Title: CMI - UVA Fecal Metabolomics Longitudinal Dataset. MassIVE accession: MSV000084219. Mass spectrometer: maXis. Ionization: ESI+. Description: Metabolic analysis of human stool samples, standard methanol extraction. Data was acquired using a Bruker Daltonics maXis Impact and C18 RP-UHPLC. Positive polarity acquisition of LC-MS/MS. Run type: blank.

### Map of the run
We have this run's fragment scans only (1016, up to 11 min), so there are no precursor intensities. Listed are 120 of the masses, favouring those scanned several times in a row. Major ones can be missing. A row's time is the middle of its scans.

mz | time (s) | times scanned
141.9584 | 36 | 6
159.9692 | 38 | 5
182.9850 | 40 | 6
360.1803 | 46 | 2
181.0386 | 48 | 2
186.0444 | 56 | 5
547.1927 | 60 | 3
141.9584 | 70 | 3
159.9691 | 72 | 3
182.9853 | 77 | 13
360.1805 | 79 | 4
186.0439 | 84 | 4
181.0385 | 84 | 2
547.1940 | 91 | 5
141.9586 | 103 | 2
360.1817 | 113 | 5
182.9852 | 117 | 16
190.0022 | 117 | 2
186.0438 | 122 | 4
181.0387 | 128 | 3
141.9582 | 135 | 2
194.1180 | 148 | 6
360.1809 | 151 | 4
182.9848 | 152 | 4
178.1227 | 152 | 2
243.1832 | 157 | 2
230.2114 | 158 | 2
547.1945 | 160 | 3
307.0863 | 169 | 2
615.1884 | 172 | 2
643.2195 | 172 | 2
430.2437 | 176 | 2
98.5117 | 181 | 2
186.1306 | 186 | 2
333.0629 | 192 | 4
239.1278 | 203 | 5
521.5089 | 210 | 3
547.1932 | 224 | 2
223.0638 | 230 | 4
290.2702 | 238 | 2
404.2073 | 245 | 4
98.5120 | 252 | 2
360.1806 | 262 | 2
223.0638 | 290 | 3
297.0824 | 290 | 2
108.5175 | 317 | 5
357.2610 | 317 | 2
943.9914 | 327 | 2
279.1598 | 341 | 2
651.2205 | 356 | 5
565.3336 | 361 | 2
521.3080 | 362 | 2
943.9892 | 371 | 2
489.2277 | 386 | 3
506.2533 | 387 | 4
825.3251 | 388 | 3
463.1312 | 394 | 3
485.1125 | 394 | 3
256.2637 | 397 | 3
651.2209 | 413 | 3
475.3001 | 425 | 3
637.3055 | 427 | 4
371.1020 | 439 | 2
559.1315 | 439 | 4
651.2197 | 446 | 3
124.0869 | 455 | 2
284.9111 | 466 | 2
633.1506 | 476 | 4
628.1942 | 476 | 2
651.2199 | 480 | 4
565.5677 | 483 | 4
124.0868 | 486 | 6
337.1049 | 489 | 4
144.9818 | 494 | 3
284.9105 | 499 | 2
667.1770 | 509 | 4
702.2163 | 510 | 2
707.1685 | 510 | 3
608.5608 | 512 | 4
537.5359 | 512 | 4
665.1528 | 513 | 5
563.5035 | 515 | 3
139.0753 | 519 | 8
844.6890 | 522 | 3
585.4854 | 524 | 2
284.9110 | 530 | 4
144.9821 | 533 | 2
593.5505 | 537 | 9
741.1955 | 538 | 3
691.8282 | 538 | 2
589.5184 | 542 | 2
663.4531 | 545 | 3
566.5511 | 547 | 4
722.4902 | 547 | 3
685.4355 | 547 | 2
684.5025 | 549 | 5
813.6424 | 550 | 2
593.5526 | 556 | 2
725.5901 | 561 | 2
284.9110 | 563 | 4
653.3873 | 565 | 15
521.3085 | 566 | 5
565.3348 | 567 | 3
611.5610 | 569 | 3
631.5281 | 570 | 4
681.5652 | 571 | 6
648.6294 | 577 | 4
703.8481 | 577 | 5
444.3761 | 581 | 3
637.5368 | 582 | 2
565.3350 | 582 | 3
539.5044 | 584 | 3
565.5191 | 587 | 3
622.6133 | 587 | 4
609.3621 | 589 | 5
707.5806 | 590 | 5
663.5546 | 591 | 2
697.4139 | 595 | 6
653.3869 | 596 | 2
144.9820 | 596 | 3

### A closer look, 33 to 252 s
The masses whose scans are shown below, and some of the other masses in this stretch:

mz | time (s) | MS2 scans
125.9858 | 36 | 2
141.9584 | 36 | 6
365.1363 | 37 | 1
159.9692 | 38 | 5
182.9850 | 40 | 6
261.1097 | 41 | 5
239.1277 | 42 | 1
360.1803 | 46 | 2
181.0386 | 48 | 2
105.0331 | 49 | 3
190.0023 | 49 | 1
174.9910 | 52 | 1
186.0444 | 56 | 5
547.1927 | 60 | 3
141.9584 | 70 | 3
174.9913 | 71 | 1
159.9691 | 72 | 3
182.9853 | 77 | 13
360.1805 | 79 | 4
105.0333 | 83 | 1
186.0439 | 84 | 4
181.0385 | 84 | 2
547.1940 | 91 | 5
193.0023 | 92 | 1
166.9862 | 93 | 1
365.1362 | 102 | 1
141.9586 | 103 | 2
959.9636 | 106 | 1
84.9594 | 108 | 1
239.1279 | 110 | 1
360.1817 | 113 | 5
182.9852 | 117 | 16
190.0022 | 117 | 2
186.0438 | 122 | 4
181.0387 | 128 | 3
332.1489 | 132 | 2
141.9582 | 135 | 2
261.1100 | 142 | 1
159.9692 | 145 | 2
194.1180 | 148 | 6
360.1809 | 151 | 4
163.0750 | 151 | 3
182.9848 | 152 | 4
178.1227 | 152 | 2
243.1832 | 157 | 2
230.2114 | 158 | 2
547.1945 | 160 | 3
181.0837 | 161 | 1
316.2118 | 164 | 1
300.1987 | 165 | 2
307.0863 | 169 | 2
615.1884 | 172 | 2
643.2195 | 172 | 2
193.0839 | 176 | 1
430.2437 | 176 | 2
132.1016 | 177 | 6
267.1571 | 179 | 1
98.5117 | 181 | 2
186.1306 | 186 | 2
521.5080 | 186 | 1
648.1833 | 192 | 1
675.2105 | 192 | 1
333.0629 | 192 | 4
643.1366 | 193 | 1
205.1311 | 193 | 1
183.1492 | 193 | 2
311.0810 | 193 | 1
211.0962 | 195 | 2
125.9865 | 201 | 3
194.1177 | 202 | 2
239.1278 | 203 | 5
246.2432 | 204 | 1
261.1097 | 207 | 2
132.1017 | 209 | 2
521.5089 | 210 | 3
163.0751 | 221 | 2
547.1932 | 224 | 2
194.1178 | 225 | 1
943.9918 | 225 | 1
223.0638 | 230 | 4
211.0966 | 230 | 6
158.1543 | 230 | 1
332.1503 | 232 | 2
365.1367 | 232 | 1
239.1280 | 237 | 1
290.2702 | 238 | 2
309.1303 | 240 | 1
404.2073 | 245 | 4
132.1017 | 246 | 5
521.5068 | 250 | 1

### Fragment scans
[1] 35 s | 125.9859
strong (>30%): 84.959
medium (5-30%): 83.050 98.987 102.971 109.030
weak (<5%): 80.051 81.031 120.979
Reads as calcium adduct ion (CaC3H4NO2+). (p = 0.65)

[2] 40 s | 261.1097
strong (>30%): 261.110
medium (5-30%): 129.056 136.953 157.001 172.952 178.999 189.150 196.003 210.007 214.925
Tentative composition C13H18NaO4+. Another ion of the same compound would help confirm this.

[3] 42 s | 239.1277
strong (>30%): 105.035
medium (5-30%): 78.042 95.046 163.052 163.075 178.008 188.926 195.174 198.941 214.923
Tentative composition C13H19O4+.

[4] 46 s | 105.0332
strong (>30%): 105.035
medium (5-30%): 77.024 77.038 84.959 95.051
The ion is C7H5O+.

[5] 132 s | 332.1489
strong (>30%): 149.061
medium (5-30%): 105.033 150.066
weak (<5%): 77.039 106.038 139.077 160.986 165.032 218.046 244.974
Diethylene glycol dibenzoate, O=C(OCCOCCOC(=O)c1ccccc1)c1ccccc1; C18H18O5, [M+NH4]+. No standard was run. (p = 0.96). Likely class: Benzene and substituted derivatives.
Peak assignments: 105.033: C7H5O+ benzoyl | 149.061: C9H9O2+ (piece *CCOC(=O)c1ccccc1)
Ranked candidates for C18H18O5 [M+NH4]+: Diethylene glycol dibenzoate, O=C(OCCOCCOC(=O)c1ccccc1)c1ccccc1: 0.96 | something else: 0.04

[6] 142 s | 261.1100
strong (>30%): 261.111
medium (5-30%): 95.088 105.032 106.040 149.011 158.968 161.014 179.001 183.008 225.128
Tentative composition C13H18NaO4+.

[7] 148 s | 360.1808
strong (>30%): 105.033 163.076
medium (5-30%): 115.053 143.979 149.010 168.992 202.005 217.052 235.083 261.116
The ion is C20H26NO5+. (p = 0.96).
Peak assignments: 105.033: C7H5O+ | 163.076: C10H11O2+

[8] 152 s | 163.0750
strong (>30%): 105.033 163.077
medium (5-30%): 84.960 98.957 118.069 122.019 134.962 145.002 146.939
Tentative composition C10H11O2+. (p = 0.65).
Peak assignments: 105.033: C7H5O+ (loss of C3H6O) | 163.077: C10H11O2+ precursor
Ranked candidates for C10H10O2 [M+H]+: 1-hexa-1,3,5-triynoxybutan-2-ol, C#CC#CC#COCC(O)CC: 0.16 | Benzoylacetone, CC(=O)CC(=O)c1ccccc1: 0.08 | 1-(7-methoxycyclohepta-1,3,4,6-tetraen-1-yl)ethanone, COC1=CC=C=CC=C1C(C)=O: 0.08 | something else: 0.68

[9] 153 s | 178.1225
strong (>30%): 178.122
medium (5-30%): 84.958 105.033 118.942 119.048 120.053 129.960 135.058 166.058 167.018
Likely formula C11H15NO ([M+H]+, ion C11H16NO+).

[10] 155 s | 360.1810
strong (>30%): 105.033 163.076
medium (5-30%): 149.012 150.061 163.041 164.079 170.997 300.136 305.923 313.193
The ion is C20H26NO5+. (p = 0.98).
Peak assignments: 105.033: C7H5O+ | 163.076: C10H11O2+

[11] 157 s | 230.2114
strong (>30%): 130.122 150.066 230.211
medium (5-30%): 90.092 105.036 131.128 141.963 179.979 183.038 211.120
Tentative composition C13H28NO2+. Some main peaks are unassigned, so the spectrum may be mixed.

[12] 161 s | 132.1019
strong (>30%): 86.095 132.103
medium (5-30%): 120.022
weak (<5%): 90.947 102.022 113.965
Likely formula C6H13NO2 ([M+H]+, ion C6H14NO2+). (p = 0.98). Likely class: Carboxylic acids and derivatives.
Peak assignments: 86.095: C5H12N+ (loss of CH2O2) | 132.103: C6H14NO2+ precursor
Ranked candidates for C6H13NO2 [M+H]+: Leucine, CC(C)CC(N)C(=O)O: 0.34 | Isoleucine, CCC(C)C(N)C(=O)O: 0.06 | something else: 0.60

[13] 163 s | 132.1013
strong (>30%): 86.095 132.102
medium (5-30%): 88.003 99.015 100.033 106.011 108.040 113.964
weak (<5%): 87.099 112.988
Tentative composition C6H14NO2+. (p = 0.78). Likely class: Carboxylic acids and derivatives.
Peak assignments: 86.095: C5H12N+ (loss of CH2O2) | 132.102: C6H14NO2+ precursor
Ranked candidates for C6H13NO2 [M+H]+: Leucine, CC(C)CC(N)C(=O)O: 0.11 | something else: 0.89

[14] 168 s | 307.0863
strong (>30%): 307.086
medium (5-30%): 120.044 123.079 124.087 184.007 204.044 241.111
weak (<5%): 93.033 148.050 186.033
[M+H]+ of C13H14N4O3S, probably Cc1cc(C)nc(NS(=O)(=O)c2ccc(NC=O)cc2)n1. (p = 0.71). Likely class: Benzene and substituted derivatives.
Peak assignments: 93.033: C6H5O+ | 120.044: C7H6NO+ (piece *c1ccc(NC=O)cc1) | 123.079: C6H9N3+• | 124.087: C6H10N3+ (piece *Nc1nc(C)cc(C)n1) | 148.050: C7H6N3O+ | 184.007: C7H6NO3S+ (piece *S(=O)(=O)c1ccc(NC=O)cc1) | 186.033: C6H8N3O2S+ (piece *S(=O)(=O)Nc1nc(C)cc(C)n1) | 204.044: C6H10N3O3S+ | 307.086: C13H15N4O3S+ precursor
Ranked candidates for C13H14N4O3S [M+H]+: Cc1cc(C)nc(NS(=O)(=O)c2ccc(NC=O)cc2)n1: 0.71 | something else: 0.29

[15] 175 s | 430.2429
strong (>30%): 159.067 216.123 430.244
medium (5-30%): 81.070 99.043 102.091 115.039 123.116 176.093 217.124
[M+H]+ of C21H35NO8, probably COC(=O)CCC(=O)OCCN1C(C)(C)CC(OC(=O)CCC(=O)OC)CC1(C)C. (p = 0.76). Likely class: Carboxylic acids and derivatives.
Peak assignments: 81.070: C6H9+ | 102.091: C5H12NO+ | 115.039: C5H7O3+ (piece *C(=O)CCC(=O)OC) | 123.116: C9H15+ | 176.093: C7H14NO4+ | 216.123: C10H18NO4+ | 430.244: C21H36NO8+ precursor
Ranked candidates for C21H35NO8 [M+H]+: COC(=O)CCC(=O)OCCN1C(C)(C)CC(OC(=O)CCC(=O)OC)CC1(C)C: 0.76 | something else: 0.24

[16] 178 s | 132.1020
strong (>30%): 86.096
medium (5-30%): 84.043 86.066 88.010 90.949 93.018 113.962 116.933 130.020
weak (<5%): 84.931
Likely formula C6H13NO2 ([M+H]+, ion C6H14NO2+). (p = 0.99). Likely class: Carboxylic acids and derivatives.
Peak assignments: 86.096: C5H12N+ (loss of CH2O2)
Ranked candidates for C6H13NO2 [M+H]+: Isoleucine, CCC(C)C(N)C(=O)O: 0.13 | Leucine, CC(C)CC(N)C(=O)O: 0.05 | something else: 0.82

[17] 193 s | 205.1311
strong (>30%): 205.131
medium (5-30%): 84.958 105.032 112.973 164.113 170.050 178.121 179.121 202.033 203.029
Tentative composition C10H18N2NaO+. Another ion of the same compound would help confirm this.

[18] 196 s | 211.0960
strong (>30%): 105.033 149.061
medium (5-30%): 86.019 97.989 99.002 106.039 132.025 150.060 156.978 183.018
The ion is C11H15O4+. A better scan would help confirm this.

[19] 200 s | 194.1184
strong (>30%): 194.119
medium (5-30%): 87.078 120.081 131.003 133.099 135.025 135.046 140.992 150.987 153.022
Tentative composition C11H16NO2+. A better scan would help confirm this.

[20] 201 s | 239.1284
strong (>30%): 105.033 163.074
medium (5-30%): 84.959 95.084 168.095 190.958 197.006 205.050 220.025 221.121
Likely formula C13H18O4 ([M+H]+, ion C13H19O4+).

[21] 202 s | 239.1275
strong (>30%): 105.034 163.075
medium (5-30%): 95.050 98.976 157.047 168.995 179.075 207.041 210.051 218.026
Likely formula C13H18O4 ([M+H]+, ion C13H19O4+). (p = 0.79).
Peak assignments: 95.050: C6H7O+ | 105.034: C7H5O+ | 163.075: C10H11O2+ (loss of C3H8O2)

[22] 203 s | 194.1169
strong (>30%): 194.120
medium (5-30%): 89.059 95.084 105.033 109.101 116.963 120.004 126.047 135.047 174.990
Ranked ion formulas (unconfirmed): C11H16NO2+ 0.14. Low-mass fragments fit 109.101 C8H13+, 89.059 C4H9O2+. Possible markers: 89.059 (polyethylene glycol unit).

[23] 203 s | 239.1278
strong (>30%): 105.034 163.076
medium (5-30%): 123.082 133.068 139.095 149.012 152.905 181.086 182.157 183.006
Tentative composition C13H19O4+. (p = 0.70).
Peak assignments: 105.034: C7H5O+ | 163.076: C10H11O2+ (loss of C3H8O2) | 181.086: C10H13O3+ (loss of C3H6O)
Ranked candidates for C13H18O4 [M+H]+: 2-(2-hydroxypropoxy)propyl benzoate, CC(O)COC(C)COC(=O)c1ccccc1: 0.07 | 1-(2-hydroxypropoxy)propan-2-yl benzoate, CC(O)COCC(C)OC(=O)c1ccccc1: 0.03 | something else: 0.90

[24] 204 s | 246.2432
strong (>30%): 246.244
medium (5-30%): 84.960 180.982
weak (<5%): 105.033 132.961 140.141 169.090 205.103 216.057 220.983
Tentative composition C14H32NO2+.

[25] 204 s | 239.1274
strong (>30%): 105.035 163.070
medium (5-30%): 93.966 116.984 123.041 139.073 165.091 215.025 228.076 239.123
The ion is C13H19O4+. A better scan would help confirm this. Some main peaks are unassigned, so the spectrum may be mixed.

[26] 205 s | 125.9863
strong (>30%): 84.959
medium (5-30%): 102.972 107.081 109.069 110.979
Reads as inorganic or metal-containing ion. A better scan would help confirm this. (p = 0.65)

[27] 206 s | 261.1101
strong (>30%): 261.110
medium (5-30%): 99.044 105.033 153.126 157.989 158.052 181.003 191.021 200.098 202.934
The ion is C13H18NaO4+. Another ion of the same compound would help confirm this.

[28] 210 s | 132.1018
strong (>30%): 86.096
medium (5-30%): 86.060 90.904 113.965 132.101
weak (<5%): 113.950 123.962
Likely formula C6H13NO2 ([M+H]+, ion C6H14NO2+). (p = 0.99). Likely class: Carboxylic acids and derivatives.
Peak assignments: 86.060: C4H8NO+ (loss of C2H6O) | 86.096: C5H12N+ (loss of CH2O2) | 132.101: C6H14NO2+ precursor
Ranked candidates for C6H13NO2 [M+H]+: Leucine, CC(C)CC(N)C(=O)O: 0.48 | Isoleucine, CCC(C)C(N)C(=O)O: 0.06 | something else: 0.46

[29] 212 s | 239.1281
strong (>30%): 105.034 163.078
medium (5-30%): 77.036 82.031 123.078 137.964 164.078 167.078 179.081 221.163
Likely formula C13H18O4 ([M+H]+, ion C13H19O4+). Some main peaks are unassigned, so the spectrum may be mixed.

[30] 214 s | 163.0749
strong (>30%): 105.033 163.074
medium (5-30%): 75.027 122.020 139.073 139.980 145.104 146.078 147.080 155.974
Likely formula C10H10O2 ([M+H]+, ion C10H11O2+). A better scan would help confirm this. (p = 0.85).
Peak assignments: 105.033: C7H5O+ (loss of C3H6O) | 163.074: C10H11O2+ precursor
Ranked candidates: CC(C)C(=O)c1ccc(O)c(O)c1 as [M+H-H2O]+: 0.11 | Benzoylacetone, CC(=O)CC(=O)c1ccccc1 as [M+H]+: 0.07 | Allyl benzoate, C=CCOC(=O)c1ccccc1 as [M+H]+: 0.06 | something else: 0.76

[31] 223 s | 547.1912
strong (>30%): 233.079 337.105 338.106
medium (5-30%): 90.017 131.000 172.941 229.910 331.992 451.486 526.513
Tentative composition C30H31N2O6S+. (p = 0.57).
Ranked candidates for C30H30N2O6S [M+H]+: CCOC(Cc1ccc(OCc2ccc(Sc3ccc(-c4cc(C(=O)NC)no4)cc3)cc2C)cc1)C(=O)O: 0.20 | something else: 0.80

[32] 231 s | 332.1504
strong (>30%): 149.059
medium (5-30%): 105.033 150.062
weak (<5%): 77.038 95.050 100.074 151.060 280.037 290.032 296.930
Diethylene glycol dibenzoate, O=C(OCCOCCOC(=O)c1ccccc1)c1ccccc1; C18H18O5, [M+NH4]+. No standard was run. (p = 0.95). Likely class: Benzene and substituted derivatives.
Peak assignments: 105.033: C7H5O+ benzoyl | 149.059: C9H9O2+ (piece *CCOC(=O)c1ccccc1)
Ranked candidates for C18H18O5 [M+NH4]+: Diethylene glycol dibenzoate, O=C(OCCOCCOC(=O)c1ccccc1)c1ccccc1: 0.95 | something else: 0.05

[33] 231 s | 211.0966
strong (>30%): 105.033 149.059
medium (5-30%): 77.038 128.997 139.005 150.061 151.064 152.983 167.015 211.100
Likely formula C11H14O4 ([M+H]+, ion C11H15O4+). (p = 0.97).
Peak assignments: 77.038: C6H5+ | 105.033: C7H5O+ | 149.059: C9H9O2+ (loss of C2H6O2)
Ranked candidates for C11H14O4 [M+H]+: 2-(2-Hydroxyethoxy)ethyl benzoate, O=C(OCCOCCO)c1ccccc1: 0.46 | 2-(methoxymethoxy)ethyl benzoate, COCOCCOC(=O)c1ccccc1: 0.32 | something else: 0.22

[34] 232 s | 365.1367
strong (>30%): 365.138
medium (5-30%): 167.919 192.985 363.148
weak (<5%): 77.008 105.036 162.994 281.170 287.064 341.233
Tentative composition C20H22NaO5+. A better scan would help confirm this.

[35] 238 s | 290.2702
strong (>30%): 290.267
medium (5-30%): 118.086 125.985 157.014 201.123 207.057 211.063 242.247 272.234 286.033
Low-mass fragments fit 118.086 C5H12NO2+.

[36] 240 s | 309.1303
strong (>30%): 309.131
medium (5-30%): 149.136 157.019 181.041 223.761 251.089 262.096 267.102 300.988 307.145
Tentative composition C14H22NaO6+. Another ion of the same compound would help confirm this. Some main peaks are unassigned, so the spectrum may be mixed.

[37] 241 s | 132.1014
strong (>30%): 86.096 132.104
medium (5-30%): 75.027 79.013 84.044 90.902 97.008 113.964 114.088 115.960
[M+H]+ of C6H13NO2; a weak lead is Leucine, CC(C)CC(N)C(=O)O or something close to it. (p = 0.50). Likely class: Carboxylic acids and derivatives. A better scan would help confirm this.
Peak assignments: 84.044: C4H6NO+ | 86.096: C5H12N+ (loss of CH2O2)

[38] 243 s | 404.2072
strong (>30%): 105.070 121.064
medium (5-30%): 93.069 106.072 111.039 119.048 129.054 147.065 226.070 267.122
Likely formula C22H26O6 ([M+NH4]+, ion C22H30NO6+). (p = 0.93).
Peak assignments: 93.069: C7H9+ | 105.070: C8H9+ | 121.064: C8H9O+ | 129.054: C6H9O3+ | 147.065: C6H11O4+ | 226.070: C10H12NO5+ | 267.122: C14H19O5+
Ranked candidates for C22H26O6 [M+NH4]+: Cc1ccc(C2OC3COC(c4ccc(C)cc4)OC3C(C(O)CO)O2)cc1: 0.47 | Cc1ccc(C2OCC(C(O)C(O)C3COC(c4ccc(C)cc4)O3)O2)cc1: 0.09 | Cc1ccccc1C1OC2COC(c3ccccc3C)OC2C(C(O)CO)O1: 0.04 | Cc1ccc(C2OCC(C3OC(c4ccc(C)cc4)OC3C(O)CO)O2)cc1: 0.03 | something else: 0.37

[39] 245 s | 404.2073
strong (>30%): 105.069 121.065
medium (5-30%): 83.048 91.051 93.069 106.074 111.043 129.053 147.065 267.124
Likely formula C22H26O6 ([M+NH4]+, ion C22H30NO6+). (p = 0.93).
Peak assignments: 83.048: C5H7O+ | 93.069: C7H9+ | 105.069: C8H9+ | 111.043: C6H7O2+ | 121.065: C8H9O+ | 147.065: C6H11O4+ | 267.124: C14H19O5+
Ranked candidates for C22H26O6 [M+NH4]+: Cc1ccc(C2OC3COC(c4ccc(C)cc4)OC3C(C(O)CO)O2)cc1: 0.47 | Cc1ccc(C2OCC(C(O)C(O)C3COC(c4ccc(C)cc4)O3)O2)cc1: 0.09 | Cc1ccccc1C1OC2COC(c3ccccc3C)OC2C(C(O)CO)O1: 0.04 | Cc1ccc(C2OCC(C3OC(c4ccc(C)cc4)OC3C(O)CO)O2)cc1: 0.03 | something else: 0.37

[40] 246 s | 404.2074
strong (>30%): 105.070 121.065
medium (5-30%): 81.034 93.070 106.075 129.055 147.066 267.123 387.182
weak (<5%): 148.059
Likely formula C22H26O6 ([M+NH4]+, ion C22H30NO6+). (p = 0.92).
Peak assignments: 81.034: C5H5O+ | 93.070: C7H9+ | 105.070: C8H9+ | 121.065: C8H9O+ | 129.055: C6H9O3+ | 147.066: C6H11O4+ | 267.123: C14H19O5+ | 387.182: C22H27O6+ (loss of NH3)
Ranked candidates for C22H26O6 [M+NH4]+: Cc1ccc(C2OC3COC(c4ccc(C)cc4)OC3C(C(O)CO)O2)cc1: 0.47 | Cc1ccc(C2OCC(C(O)C(O)C3COC(c4ccc(C)cc4)O3)O2)cc1: 0.09 | Cc1ccccc1C1OC2COC(c3ccccc3C)OC2C(C(O)CO)O1: 0.04 | Cc1ccc(C2OCC(C3OC(c4ccc(C)cc4)OC3C(O)CO)O2)cc1: 0.03 | something else: 0.37

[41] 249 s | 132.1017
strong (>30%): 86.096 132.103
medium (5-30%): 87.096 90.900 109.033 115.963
Likely formula C6H13NO2 ([M+H]+, ion C6H14NO2+). (p = 0.90).
Peak assignments: 86.096: C5H12N+ (loss of CH2O2) | 132.103: C6H14NO2+ precursor
Ranked candidates for C6H13NO2 [M+H]+: Leucine, CC(C)CC(N)C(=O)O: 0.26 | Isoleucine, CCC(C)C(N)C(=O)O: 0.04 | something else: 0.70

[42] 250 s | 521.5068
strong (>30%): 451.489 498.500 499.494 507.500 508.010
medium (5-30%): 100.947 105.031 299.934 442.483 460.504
No confident match or formula.

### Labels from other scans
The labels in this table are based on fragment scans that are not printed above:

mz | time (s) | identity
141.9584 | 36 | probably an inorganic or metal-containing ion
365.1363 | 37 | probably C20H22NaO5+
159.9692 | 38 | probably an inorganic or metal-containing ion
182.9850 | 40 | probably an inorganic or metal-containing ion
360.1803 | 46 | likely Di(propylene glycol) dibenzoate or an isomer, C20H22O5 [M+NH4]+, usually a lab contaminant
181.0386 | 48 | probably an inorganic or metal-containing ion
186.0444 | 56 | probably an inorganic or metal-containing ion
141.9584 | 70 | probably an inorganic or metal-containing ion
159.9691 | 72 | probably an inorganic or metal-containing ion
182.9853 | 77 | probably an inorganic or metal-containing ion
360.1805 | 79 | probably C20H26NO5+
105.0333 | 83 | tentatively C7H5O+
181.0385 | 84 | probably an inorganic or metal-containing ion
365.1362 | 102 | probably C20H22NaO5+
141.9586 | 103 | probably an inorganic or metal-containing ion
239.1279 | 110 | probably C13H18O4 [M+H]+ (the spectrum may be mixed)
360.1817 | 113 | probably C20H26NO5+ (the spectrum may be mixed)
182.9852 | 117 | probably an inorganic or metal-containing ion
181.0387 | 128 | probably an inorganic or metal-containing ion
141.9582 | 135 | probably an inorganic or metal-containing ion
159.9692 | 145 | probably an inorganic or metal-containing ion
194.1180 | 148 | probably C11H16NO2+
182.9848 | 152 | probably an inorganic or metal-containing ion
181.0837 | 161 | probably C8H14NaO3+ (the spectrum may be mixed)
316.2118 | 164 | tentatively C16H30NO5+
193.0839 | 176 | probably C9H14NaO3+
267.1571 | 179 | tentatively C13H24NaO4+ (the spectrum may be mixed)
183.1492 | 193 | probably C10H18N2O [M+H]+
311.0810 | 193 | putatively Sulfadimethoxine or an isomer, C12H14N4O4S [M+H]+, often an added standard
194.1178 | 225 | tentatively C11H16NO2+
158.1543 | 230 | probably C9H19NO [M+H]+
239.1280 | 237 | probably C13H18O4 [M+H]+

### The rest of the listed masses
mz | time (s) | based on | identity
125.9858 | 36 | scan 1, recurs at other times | probably a calcium adduct ion (perhaps background, or a peak's tail)
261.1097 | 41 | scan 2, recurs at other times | tentatively C13H18NaO4+ (perhaps background, or a peak's tail)
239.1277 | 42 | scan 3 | tentatively C13H19O4+
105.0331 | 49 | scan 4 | probably C7H5O+
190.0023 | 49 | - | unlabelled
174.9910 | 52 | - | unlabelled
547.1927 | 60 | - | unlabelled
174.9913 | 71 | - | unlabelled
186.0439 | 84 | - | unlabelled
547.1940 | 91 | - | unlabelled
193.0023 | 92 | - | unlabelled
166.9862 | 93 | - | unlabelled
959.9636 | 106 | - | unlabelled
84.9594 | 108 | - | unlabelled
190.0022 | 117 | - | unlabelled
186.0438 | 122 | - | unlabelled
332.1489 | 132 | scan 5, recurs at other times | Diethylene glycol dibenzoate, C18H18O5 [M+NH4]+, usually a lab contaminant (perhaps background, or a peak's tail)
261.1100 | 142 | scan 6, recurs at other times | tentatively C13H18NaO4+ (perhaps background, or a peak's tail)
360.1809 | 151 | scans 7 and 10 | C20H26NO5+
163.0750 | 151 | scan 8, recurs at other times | tentatively C10H11O2+ (perhaps background, or a peak's tail)
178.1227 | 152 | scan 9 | probably C11H15NO [M+H]+
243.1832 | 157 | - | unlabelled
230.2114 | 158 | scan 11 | tentatively C13H28NO2+ (the spectrum may be mixed)
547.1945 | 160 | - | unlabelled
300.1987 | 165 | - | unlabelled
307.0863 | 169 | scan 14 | likely Cc1cc(C)nc(NS(=O)(=O)c2ccc(NC=O)cc2)n1, C13H14N4O3S [M+H]+
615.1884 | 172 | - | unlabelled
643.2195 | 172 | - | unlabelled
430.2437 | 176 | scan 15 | likely COC(=O)CCC(=O)OCCN1C(C)(C)CC(OC(=O)CCC(=O)OC)CC1(C)C, C21H35NO8 [M+H]+, usually a lab contaminant
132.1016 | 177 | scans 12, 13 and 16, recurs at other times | probably C6H13NO2 [M+H]+ (perhaps background, or a peak's tail)
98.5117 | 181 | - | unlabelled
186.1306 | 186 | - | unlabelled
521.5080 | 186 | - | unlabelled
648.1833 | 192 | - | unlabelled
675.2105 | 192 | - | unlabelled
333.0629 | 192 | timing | probably [M+Na]+ of the molecule that gives 311.0810 (putatively Sulfadimethoxine or an isomer), often an added standard
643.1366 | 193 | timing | probably [2M+Na]+ of the molecule that gives 311.0810 (putatively Sulfadimethoxine or an isomer), often an added standard
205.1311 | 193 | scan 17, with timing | probably [M+Na]+ of the molecule that gives 183.1492 (C10H18N2O)
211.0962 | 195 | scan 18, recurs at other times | probably C11H15O4+ (perhaps background, or a peak's tail)
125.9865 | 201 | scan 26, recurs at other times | probably an inorganic or metal-containing ion (perhaps background, or a peak's tail)
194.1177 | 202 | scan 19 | tentatively C11H16NO2+
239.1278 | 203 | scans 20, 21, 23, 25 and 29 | probably C13H18O4 [M+H]+
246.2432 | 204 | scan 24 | tentatively C14H32NO2+
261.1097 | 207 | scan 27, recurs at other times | probably C13H18NaO4+ (perhaps background, or a peak's tail)
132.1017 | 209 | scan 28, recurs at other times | probably C6H13NO2 [M+H]+ (perhaps background, or a peak's tail)
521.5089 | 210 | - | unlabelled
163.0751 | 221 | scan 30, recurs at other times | probably C10H10O2 [M+H]+ (perhaps background, or a peak's tail)
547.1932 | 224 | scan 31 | tentatively C30H31N2O6S+
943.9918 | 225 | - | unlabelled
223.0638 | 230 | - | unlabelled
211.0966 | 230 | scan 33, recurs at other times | probably C11H14O4 [M+H]+ (perhaps background, or a peak's tail)
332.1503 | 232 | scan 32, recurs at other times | Diethylene glycol dibenzoate, C18H18O5 [M+NH4]+, usually a lab contaminant (perhaps background, or a peak's tail)
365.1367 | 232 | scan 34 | tentatively C20H22NaO5+
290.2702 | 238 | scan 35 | unlabelled
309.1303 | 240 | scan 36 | tentatively C14H22NaO6+ (the spectrum may be mixed)
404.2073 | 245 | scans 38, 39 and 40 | probably C22H26O6 [M+NH4]+
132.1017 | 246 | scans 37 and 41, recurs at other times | tentatively Leucine or an isomer, C6H13NO2 [M+H]+ (perhaps background, or a peak's tail)
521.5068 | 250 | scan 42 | unlabelled

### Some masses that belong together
- At 193 s, 2 masses probably come from one molecule, C10H18N2O: 183.1492 [M+H]+ and 205.1311 [M+Na]+.
- At 193 s, 3 masses probably come from one molecule, putatively Sulfadimethoxine or an isomer (C12H14N4O4S), often an added standard: 311.0810 [M+H]+, 333.0629 [M+Na]+ and 643.1366 [2M+Na]+.